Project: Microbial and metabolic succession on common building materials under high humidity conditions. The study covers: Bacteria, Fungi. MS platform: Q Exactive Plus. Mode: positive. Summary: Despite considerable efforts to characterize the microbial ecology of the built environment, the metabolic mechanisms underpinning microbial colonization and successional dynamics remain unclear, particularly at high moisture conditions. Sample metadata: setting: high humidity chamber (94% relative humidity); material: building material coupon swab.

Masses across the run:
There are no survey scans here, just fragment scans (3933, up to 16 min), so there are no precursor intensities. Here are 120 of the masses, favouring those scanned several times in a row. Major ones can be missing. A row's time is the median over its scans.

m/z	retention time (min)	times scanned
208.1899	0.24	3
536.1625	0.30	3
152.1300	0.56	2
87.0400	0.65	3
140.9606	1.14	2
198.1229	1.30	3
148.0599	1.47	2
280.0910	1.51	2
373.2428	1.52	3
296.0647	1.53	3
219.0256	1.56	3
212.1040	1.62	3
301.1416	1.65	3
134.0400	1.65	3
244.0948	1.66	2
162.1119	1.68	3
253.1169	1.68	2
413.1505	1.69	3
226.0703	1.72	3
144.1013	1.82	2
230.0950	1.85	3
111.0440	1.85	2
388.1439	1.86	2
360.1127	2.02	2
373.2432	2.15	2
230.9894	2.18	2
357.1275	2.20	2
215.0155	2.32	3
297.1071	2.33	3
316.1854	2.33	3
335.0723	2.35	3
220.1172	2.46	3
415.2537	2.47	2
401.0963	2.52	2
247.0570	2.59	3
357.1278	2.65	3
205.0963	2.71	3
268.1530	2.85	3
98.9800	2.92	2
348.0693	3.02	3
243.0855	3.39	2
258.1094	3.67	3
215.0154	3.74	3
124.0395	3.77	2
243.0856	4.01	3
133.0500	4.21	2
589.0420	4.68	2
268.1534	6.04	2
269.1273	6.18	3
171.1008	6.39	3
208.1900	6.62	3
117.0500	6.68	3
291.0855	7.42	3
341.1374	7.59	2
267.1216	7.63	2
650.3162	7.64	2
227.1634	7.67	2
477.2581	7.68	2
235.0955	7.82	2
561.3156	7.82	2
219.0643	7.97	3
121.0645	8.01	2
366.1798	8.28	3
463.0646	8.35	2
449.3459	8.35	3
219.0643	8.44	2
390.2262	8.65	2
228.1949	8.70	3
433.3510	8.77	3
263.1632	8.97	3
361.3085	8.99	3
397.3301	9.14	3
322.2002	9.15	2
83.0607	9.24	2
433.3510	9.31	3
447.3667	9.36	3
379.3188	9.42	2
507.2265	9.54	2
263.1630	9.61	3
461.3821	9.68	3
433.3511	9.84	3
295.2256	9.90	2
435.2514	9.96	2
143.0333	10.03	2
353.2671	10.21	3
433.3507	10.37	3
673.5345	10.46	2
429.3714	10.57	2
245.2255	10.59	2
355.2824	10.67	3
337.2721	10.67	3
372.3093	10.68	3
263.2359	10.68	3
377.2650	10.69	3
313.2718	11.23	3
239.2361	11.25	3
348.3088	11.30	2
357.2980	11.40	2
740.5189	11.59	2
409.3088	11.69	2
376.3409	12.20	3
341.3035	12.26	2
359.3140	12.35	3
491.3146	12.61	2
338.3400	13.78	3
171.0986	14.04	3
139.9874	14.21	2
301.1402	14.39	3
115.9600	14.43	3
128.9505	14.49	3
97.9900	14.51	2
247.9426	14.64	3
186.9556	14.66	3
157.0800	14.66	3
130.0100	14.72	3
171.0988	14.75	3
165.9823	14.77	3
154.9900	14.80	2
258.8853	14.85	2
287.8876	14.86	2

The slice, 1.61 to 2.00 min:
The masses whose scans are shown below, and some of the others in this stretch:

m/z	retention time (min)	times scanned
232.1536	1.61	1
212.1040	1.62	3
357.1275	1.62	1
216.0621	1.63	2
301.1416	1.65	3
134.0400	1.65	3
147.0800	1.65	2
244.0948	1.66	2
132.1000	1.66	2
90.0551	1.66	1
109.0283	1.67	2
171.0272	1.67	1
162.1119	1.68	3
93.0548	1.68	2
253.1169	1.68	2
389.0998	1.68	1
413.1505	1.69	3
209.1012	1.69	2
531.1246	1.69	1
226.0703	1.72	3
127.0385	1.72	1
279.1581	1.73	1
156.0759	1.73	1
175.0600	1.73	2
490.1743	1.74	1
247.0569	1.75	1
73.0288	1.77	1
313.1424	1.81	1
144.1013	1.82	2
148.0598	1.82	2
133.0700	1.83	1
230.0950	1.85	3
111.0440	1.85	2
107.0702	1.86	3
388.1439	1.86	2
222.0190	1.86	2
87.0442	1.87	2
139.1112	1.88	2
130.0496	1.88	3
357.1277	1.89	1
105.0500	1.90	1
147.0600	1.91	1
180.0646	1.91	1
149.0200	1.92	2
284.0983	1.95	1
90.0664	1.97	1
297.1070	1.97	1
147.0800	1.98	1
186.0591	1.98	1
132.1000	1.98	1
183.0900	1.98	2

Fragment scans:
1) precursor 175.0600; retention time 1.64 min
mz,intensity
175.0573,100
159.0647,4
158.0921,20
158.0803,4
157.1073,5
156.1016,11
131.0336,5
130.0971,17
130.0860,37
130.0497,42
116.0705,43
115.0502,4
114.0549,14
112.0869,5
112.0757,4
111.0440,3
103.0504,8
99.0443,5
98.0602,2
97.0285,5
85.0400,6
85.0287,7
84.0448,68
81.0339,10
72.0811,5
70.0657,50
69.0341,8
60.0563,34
Low-mass fragments fit 130.0497 C5H8NO3+, 115.0502 C4H7N2O2+, 114.0549 C5H8NO2+, 112.0757 C6H10NO+, 103.0504 C3H7N2O2+, 99.0443 C5H7O2+, 97.0285 C5H5O2+, 85.0400 C3H5N2O+, 85.0287 C4H5O2+, 84.0448 C4H6NO+, 81.0339 C5H5O+, 70.0657 C4H8N+, 69.0341 C4H5O+. Possible markers: 84.0448 (glutamate or glutamine fragment), 70.0657 (proline immonium).

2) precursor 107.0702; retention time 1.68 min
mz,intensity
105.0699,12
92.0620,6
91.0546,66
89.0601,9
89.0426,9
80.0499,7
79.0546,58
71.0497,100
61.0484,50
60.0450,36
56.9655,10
C4H11O3+; most likely C4H10O3 as [M+H]+. No structure assigned. Some main peaks are unassigned, so the spectrum may be mixed.

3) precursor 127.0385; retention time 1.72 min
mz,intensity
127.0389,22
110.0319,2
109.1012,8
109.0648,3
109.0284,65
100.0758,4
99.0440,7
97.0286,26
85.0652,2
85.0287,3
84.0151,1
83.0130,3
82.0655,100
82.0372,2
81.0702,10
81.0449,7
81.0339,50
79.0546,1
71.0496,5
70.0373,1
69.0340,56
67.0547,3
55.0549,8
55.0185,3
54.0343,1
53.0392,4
The ion is C6H7O3+. (p = 0.98).
Fragment ions:
- m/z 55.0549 C4H7+ loss of C2O3
- m/z 69.0340 C4H5O+ loss of C2H2O2
- m/z 71.0496 C4H7O+ loss of C2O2
- m/z 81.0339 C5H5O+ loss of CH2O2
- m/z 97.0286 C5H5O2+ loss of CH2O
- m/z 99.0440 C5H7O2+ loss of CO
- m/z 109.0284 C6H5O2+ loss of H2O
- m/z 127.0389 precursor

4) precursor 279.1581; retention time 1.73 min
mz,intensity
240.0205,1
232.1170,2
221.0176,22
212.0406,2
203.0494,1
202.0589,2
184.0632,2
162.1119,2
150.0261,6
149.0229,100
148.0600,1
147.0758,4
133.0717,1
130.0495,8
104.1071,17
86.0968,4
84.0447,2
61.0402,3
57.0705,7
C16H23O4+; most likely C16H22O4 as [M+H]+. No structure assigned. This scan alone may not settle the call. (p = 0.74).
Fragment ions:
- m/z 57.0705 C4H9+
- m/z 149.0229 C8H5O3+

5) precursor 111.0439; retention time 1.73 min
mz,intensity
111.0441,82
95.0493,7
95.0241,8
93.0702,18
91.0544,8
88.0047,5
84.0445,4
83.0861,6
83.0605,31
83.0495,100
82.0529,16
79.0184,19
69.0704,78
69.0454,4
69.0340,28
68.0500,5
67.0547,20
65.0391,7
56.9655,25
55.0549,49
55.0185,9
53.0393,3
C6H7O2+; most likely C6H6O2 as [M+H]+. No structure assigned. (p = 0.79).
Fragment ions:
- m/z 55.0185 C3H3O+ loss of C3H4O
- m/z 55.0549 C4H7+ loss of C2O2
- m/z 65.0391 C5H5+ loss of CH2O2
- m/z 67.0547 C5H7+ loss of CO2
- m/z 69.0340 C4H5O+ loss of C2H2O
- m/z 79.0184 C5H3O+ loss of CH4O
- m/z 83.0495 C5H7O+ loss of CO
- m/z 111.0441 precursor
Structure candidates for C6H6O2 [M+H]+, most likely first:
- Hydroquinone, Oc1ccc(O)cc1, p=0.06
- Resorcinol, Oc1cccc(O)c1, p=0.05
- Catechol, Oc1ccccc1O, p=0.05
- methyl (E)-pent-2-en-4-ynoate, C#CC=CC(=O)OC, p=0.04
- something else, p=0.80

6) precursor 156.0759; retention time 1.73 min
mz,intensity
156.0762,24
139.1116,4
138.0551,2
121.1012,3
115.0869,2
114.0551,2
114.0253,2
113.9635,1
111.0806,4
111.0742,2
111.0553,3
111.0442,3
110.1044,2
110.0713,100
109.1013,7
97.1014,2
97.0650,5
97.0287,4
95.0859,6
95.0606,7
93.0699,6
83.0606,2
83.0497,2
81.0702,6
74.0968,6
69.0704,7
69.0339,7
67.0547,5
C6H10N3O2+; most likely C6H9N3O2 as [M+H]+. No structure assigned. (p = 0.94).
Fragment ions:
- m/z 67.0547 C5H7+ loss of CH3N3O2
- m/z 69.0339 C4H5O+ loss of C2H5N3O
- m/z 69.0704 C5H9+ loss of CHN3O2
- m/z 95.0606 C5H7N2+ loss of CH3NO2
- m/z 110.0713 C5H8N3+ loss of CH2O2
- m/z 156.0762 precursor
Structure candidates for C6H9N3O2 [M+H]+, most likely first:
- histidine, NC(Cc1c[nH]cn1)C(=O)O, p=0.46
- something else, p=0.54

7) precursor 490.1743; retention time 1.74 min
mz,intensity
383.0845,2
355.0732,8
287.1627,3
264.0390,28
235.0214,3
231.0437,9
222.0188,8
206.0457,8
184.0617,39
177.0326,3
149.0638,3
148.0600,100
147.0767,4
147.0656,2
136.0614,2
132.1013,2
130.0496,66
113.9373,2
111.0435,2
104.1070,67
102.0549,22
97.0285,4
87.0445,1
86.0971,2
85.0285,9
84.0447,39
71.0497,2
Low-mass fragments fit 130.0496 C5H8NO3+, 104.1070 C5H14NO+, 102.0549 C4H8NO2+, 85.0285 C4H5O2+, 84.0447 C4H6NO+. Possible markers: 104.1070 (choline), 84.0447 (glutamate or glutamine fragment).

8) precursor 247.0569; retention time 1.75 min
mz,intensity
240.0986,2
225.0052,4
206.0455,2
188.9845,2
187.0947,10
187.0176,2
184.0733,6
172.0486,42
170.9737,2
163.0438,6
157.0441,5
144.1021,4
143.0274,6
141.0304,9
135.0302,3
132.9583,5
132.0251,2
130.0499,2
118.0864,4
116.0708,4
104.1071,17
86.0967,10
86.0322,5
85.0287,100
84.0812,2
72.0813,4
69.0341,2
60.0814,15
Low-mass fragments fit 85.0287 C4H5O2+. Possible markers: 85.0287 (the acylcarnitine marker).

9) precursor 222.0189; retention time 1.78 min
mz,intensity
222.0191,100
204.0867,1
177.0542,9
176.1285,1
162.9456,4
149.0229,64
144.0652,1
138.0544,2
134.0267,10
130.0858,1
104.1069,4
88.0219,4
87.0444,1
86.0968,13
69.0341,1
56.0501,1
Best ion formula, uncertain: C5H13KNO4S+. Another ion of the same compound would help confirm this.

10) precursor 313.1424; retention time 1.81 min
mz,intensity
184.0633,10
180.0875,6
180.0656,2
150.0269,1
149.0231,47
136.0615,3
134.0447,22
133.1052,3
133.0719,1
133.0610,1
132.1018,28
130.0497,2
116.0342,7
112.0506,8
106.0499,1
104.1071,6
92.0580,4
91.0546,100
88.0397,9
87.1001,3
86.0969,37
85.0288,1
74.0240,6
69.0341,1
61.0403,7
Low-mass fragments fit 132.1018 C6H14NO2+, 104.1071 C5H14NO+, 91.0546 C7H7+, 88.0397 C3H6NO2+, 86.0969 C5H12N+, 74.0240 C2H4NO2+. Possible markers: 91.0546 (benzyl or tropylium), 86.0969 (leucine or isoleucine immonium).

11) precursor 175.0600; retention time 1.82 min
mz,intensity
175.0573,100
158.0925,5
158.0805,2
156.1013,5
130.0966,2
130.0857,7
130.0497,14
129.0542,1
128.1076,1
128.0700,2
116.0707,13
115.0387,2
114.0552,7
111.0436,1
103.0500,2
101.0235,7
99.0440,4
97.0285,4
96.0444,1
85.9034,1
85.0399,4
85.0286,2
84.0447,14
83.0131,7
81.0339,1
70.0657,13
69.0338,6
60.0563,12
Mass differences fit C2H4O2 to 115.0387. Low-mass fragments fit 130.0497 C5H8NO3+, 115.0387 C5H7O3+, 114.0552 C5H8NO2+, 103.0500 C3H7N2O2+, 101.0235 C4H5O3+, 99.0440 C5H7O2+, 97.0285 C5H5O2+, 96.0444 C5H6NO+, 85.0399 C3H5N2O+, 85.0286 C4H5O2+, 84.0447 C4H6NO+, 83.0131 C4H3O2+, 81.0339 C5H5O+, 70.0657 C4H8N+, 69.0338 C4H5O+. Possible markers: 84.0447 (glutamate or glutamine fragment), 70.0657 (proline immonium).

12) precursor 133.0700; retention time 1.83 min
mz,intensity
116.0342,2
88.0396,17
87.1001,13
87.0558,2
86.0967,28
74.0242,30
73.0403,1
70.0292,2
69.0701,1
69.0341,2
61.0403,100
Not annotated.

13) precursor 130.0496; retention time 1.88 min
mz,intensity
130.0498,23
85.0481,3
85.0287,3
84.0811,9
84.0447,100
The ion is C5H8NO3+. (p = 1.00).
Fragment ions:
- m/z 84.0447 C4H6NO+ loss of CH2O2
- m/z 130.0498 precursor

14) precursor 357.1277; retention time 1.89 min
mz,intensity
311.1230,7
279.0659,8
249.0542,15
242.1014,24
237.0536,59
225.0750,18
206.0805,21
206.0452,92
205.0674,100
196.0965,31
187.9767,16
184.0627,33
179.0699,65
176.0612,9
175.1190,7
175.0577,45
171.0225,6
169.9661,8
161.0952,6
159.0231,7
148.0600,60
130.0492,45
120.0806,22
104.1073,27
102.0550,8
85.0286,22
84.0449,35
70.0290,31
Best ion formula, uncertain: C15H21N2O8+. (p = 0.77).
Fragment ions:
- m/z 70.0290 C3H4NO+
- m/z 84.0449 C4H6NO+
- m/z 85.0286 C4H5O2+
- m/z 102.0550 C4H8NO2+
- m/z 104.1073 C5H14NO+
- m/z 120.0806 C8H10N+
- m/z 130.0492 C5H8NO3+
- m/z 148.0600 C5H10NO4+
- m/z 161.0952 C11H13O+
- m/z 179.0699 C10H11O3+
- m/z 184.0627 C11H8N2O+•
- m/z 196.0965 C10H14NO3+
- m/z 206.0452 C10H8NO4+
- m/z 206.0805 C11H12NO3+
- m/z 225.0750 C11H13O5+
- m/z 242.1014 C11H16NO5+
- m/z 311.1230 C14H19N2O6+ loss of CH2O2

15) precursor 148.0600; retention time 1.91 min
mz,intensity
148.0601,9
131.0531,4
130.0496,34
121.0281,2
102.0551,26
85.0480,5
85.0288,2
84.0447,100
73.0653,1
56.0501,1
C5H9NO4, seen as [M+H]+. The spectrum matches glutamic acid, NC(CCC(=O)O)C(=O)O (MSI level 2). Belongs to Carboxylic acids and derivatives.
Fragment ions:
- m/z 56.0501 C3H6N+ loss of C2H4O4
- m/z 84.0447 C4H6NO+ loss of CH2O2 + H2O
- m/z 85.0288 C4H5O2+ loss of CH5NO2
- m/z 102.0551 C4H8NO2+ loss of CH2O2
- m/z 130.0496 C5H8NO3+ loss of H2O
- m/z 148.0601 precursor

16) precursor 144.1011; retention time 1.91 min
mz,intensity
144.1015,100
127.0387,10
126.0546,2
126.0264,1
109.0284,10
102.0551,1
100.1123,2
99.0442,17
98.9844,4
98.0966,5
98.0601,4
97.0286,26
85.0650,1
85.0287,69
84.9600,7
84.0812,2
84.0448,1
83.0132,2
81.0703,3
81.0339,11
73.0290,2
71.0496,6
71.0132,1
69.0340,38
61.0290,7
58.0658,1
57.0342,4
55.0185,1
The ion is C7H14NO2+. (p = 0.93).
Fragment ions:
- m/z 57.0342 C3H5O+ loss of C4H9NO
- m/z 61.0290 C2H5O2+ loss of C5H9N
- m/z 69.0340 C4H5O+ loss of C3H9NO
- m/z 71.0496 C4H7O+ loss of C3H7NO
- m/z 81.0339 C5H5O+
- m/z 85.0287 C4H5O2+ loss of C3H9N
- m/z 98.0601 C5H8NO+ loss of C2H6O
- m/z 98.0966 C6H12N+ loss of CH2O2
- m/z 99.0442 C5H7O2+ loss of C2H7N
- m/z 144.1015 precursor

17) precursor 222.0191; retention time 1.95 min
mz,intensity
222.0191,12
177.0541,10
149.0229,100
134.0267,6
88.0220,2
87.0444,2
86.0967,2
Best ion formula, uncertain: C5H13KNO4S+. Another ion of the same compound would help confirm this. Some main peaks are unassigned, so the spectrum may be mixed.

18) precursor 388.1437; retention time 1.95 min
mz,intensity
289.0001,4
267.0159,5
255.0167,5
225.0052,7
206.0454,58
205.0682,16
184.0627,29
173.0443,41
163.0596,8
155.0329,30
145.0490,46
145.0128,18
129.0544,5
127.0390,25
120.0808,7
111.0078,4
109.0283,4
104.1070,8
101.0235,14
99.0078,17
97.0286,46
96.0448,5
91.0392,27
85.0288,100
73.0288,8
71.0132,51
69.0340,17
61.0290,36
Best ion formula, uncertain: C13H26NO12+. (p = 0.77).
Fragment ions:
- m/z 61.0290 C2H5O2+
- m/z 69.0340 C4H5O+
- m/z 71.0132 C3H3O2+
- m/z 73.0288 C3H5O2+
- m/z 85.0288 C4H5O2+
- m/z 91.0392 C3H7O3+
- m/z 97.0286 C5H5O2+
- m/z 99.0078 C4H3O3+
- m/z 101.0235 C4H5O3+
- m/z 109.0283 C6H5O2+
- m/z 111.0078 C5H3O3+
- m/z 127.0390 C6H7O3+
- m/z 129.0544 C6H9O3+
- m/z 145.0128 C5H5O5+
- m/z 145.0490 C6H9O4+
- m/z 155.0329 C7H7O4+
- m/z 163.0596 C6H11O5+
- m/z 173.0443 C7H9O5+
- m/z 206.0454 C10H8NO4+

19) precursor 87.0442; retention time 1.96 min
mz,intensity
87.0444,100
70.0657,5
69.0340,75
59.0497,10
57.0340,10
C4H7O2+; most likely C4H6O2 as [M+H]+. No structure assigned. (p = 0.75).
Fragment ions:
- m/z 57.0340 C3H5O+ loss of CH2O
- m/z 59.0497 C3H7O+ loss of CO
- m/z 69.0340 C4H5O+ loss of H2O
- m/z 87.0444 precursor

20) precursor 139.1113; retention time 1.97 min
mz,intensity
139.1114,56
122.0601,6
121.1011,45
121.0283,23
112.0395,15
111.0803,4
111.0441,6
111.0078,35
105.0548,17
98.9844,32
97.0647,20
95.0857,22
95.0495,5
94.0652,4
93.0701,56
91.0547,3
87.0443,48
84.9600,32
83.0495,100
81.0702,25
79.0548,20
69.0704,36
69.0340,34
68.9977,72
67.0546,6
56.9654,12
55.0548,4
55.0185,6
C9H15O+; most likely C9H14O as [M+H]+. No structure assigned. (p = 0.75).
Fragment ions:
- m/z 55.0185 C3H3O+ loss of C6H12
- m/z 67.0546 C5H7+ loss of C4H8O
- m/z 69.0340 C4H5O+ loss of C5H10
- m/z 69.0704 C5H9+ loss of C4H6O
- m/z 79.0548 C6H7+ loss of C3H8O
- m/z 81.0702 C6H9+ loss of C3H6O
- m/z 83.0495 C5H7O+ loss of C4H8
- m/z 93.0701 C7H9+ loss of C2H6O
- m/z 95.0495 C6H7O+ loss of C3H8
- m/z 95.0857 C7H11+ loss of C2H4O
- m/z 97.0647 C6H9O+ loss of C3H6
- m/z 111.0803 C7H11O+ loss of C2H4
- m/z 121.1011 C9H13+ loss of H2O
- m/z 139.1114 precursor
Structure candidates for C9H14O [M+H]+, most likely first:
- Isophorone, CC1=CC(=O)CC(C)(C)C1, p=0.04
- 7-methylocta-1,6-dien-3-one, C=CC(=O)CCC=C(C)C, p=0.04
- Trans,cis-2,6-Nonadienal, CCC=CCCC=CC=O, p=0.03
- something else, p=0.89

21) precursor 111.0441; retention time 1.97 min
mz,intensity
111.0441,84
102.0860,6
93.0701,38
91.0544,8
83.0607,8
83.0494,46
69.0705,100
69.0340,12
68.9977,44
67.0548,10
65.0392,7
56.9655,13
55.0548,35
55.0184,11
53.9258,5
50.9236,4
C6H7O2+; most likely C6H6O2 as [M+H]+. No structure assigned.

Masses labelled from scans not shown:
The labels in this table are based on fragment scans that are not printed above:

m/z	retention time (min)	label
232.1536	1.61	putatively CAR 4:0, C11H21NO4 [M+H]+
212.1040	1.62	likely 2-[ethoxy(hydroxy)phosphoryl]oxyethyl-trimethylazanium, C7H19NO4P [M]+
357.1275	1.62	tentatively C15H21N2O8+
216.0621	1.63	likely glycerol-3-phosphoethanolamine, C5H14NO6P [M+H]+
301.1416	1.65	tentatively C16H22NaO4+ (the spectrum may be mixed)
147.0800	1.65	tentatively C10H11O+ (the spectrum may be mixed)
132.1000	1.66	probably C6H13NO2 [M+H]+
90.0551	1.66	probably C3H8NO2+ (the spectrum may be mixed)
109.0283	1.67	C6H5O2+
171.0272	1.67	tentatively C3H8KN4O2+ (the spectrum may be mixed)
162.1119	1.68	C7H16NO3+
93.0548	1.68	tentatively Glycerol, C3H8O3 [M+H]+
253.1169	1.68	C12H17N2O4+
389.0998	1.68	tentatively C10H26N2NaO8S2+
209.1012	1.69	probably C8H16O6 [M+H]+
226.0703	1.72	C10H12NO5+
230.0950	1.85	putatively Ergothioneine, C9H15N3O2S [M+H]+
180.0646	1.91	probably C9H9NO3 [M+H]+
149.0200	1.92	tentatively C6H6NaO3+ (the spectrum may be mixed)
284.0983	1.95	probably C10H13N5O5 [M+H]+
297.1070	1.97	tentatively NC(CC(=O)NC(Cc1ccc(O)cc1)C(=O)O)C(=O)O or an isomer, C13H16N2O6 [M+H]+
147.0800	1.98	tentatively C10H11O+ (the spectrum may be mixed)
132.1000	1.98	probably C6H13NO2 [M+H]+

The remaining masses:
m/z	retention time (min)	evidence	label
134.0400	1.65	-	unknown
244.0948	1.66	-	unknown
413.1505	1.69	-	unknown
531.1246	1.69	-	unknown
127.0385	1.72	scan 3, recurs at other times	C6H7O3+ (perhaps background, or a peak's tail)
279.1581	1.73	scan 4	probably C16H22O4 [M+H]+
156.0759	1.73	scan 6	probably C6H9N3O2 [M+H]+
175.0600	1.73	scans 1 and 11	unknown
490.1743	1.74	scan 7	unknown
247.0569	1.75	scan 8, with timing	probably [M+K]+ of the molecule that gives 209.1012 (C8H16O6)
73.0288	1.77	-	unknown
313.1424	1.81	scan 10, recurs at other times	unknown (perhaps background, or a peak's tail)
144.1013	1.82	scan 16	C7H14NO2+
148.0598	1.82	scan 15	putatively glutamic acid, C5H9NO4 [M+H]+
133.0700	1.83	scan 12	unknown
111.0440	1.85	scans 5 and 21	probably C6H6O2 [M+H]+
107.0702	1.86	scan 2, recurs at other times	probably C4H10O3 [M+H]+ (the spectrum may be mixed) (perhaps background, or a peak's tail)
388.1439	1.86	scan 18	tentatively C13H26NO12+
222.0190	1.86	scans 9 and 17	tentatively C5H13KNO4S+
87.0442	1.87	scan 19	probably C4H6O2 [M+H]+
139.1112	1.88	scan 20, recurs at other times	probably C9H14O [M+H]+ (perhaps background, or a peak's tail)
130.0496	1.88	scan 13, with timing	probably [M+H-H2O]+ of the molecule that gives 148.0598 (putatively glutamic acid)
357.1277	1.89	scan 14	tentatively C15H21N2O8+
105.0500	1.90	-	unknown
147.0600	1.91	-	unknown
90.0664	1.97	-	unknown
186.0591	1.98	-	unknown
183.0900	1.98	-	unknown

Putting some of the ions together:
- At 1.69 min, 2 masses probably come from one molecule, C8H16O6: 209.1012 [M+H]+ and 247.0569 [M+K]+.
- At 1.82 min, 2 masses probably come from one molecule, putatively glutamic acid (C5H9NO4): 148.0598 [M+H]+ and 130.0496 [M+H-H2O]+.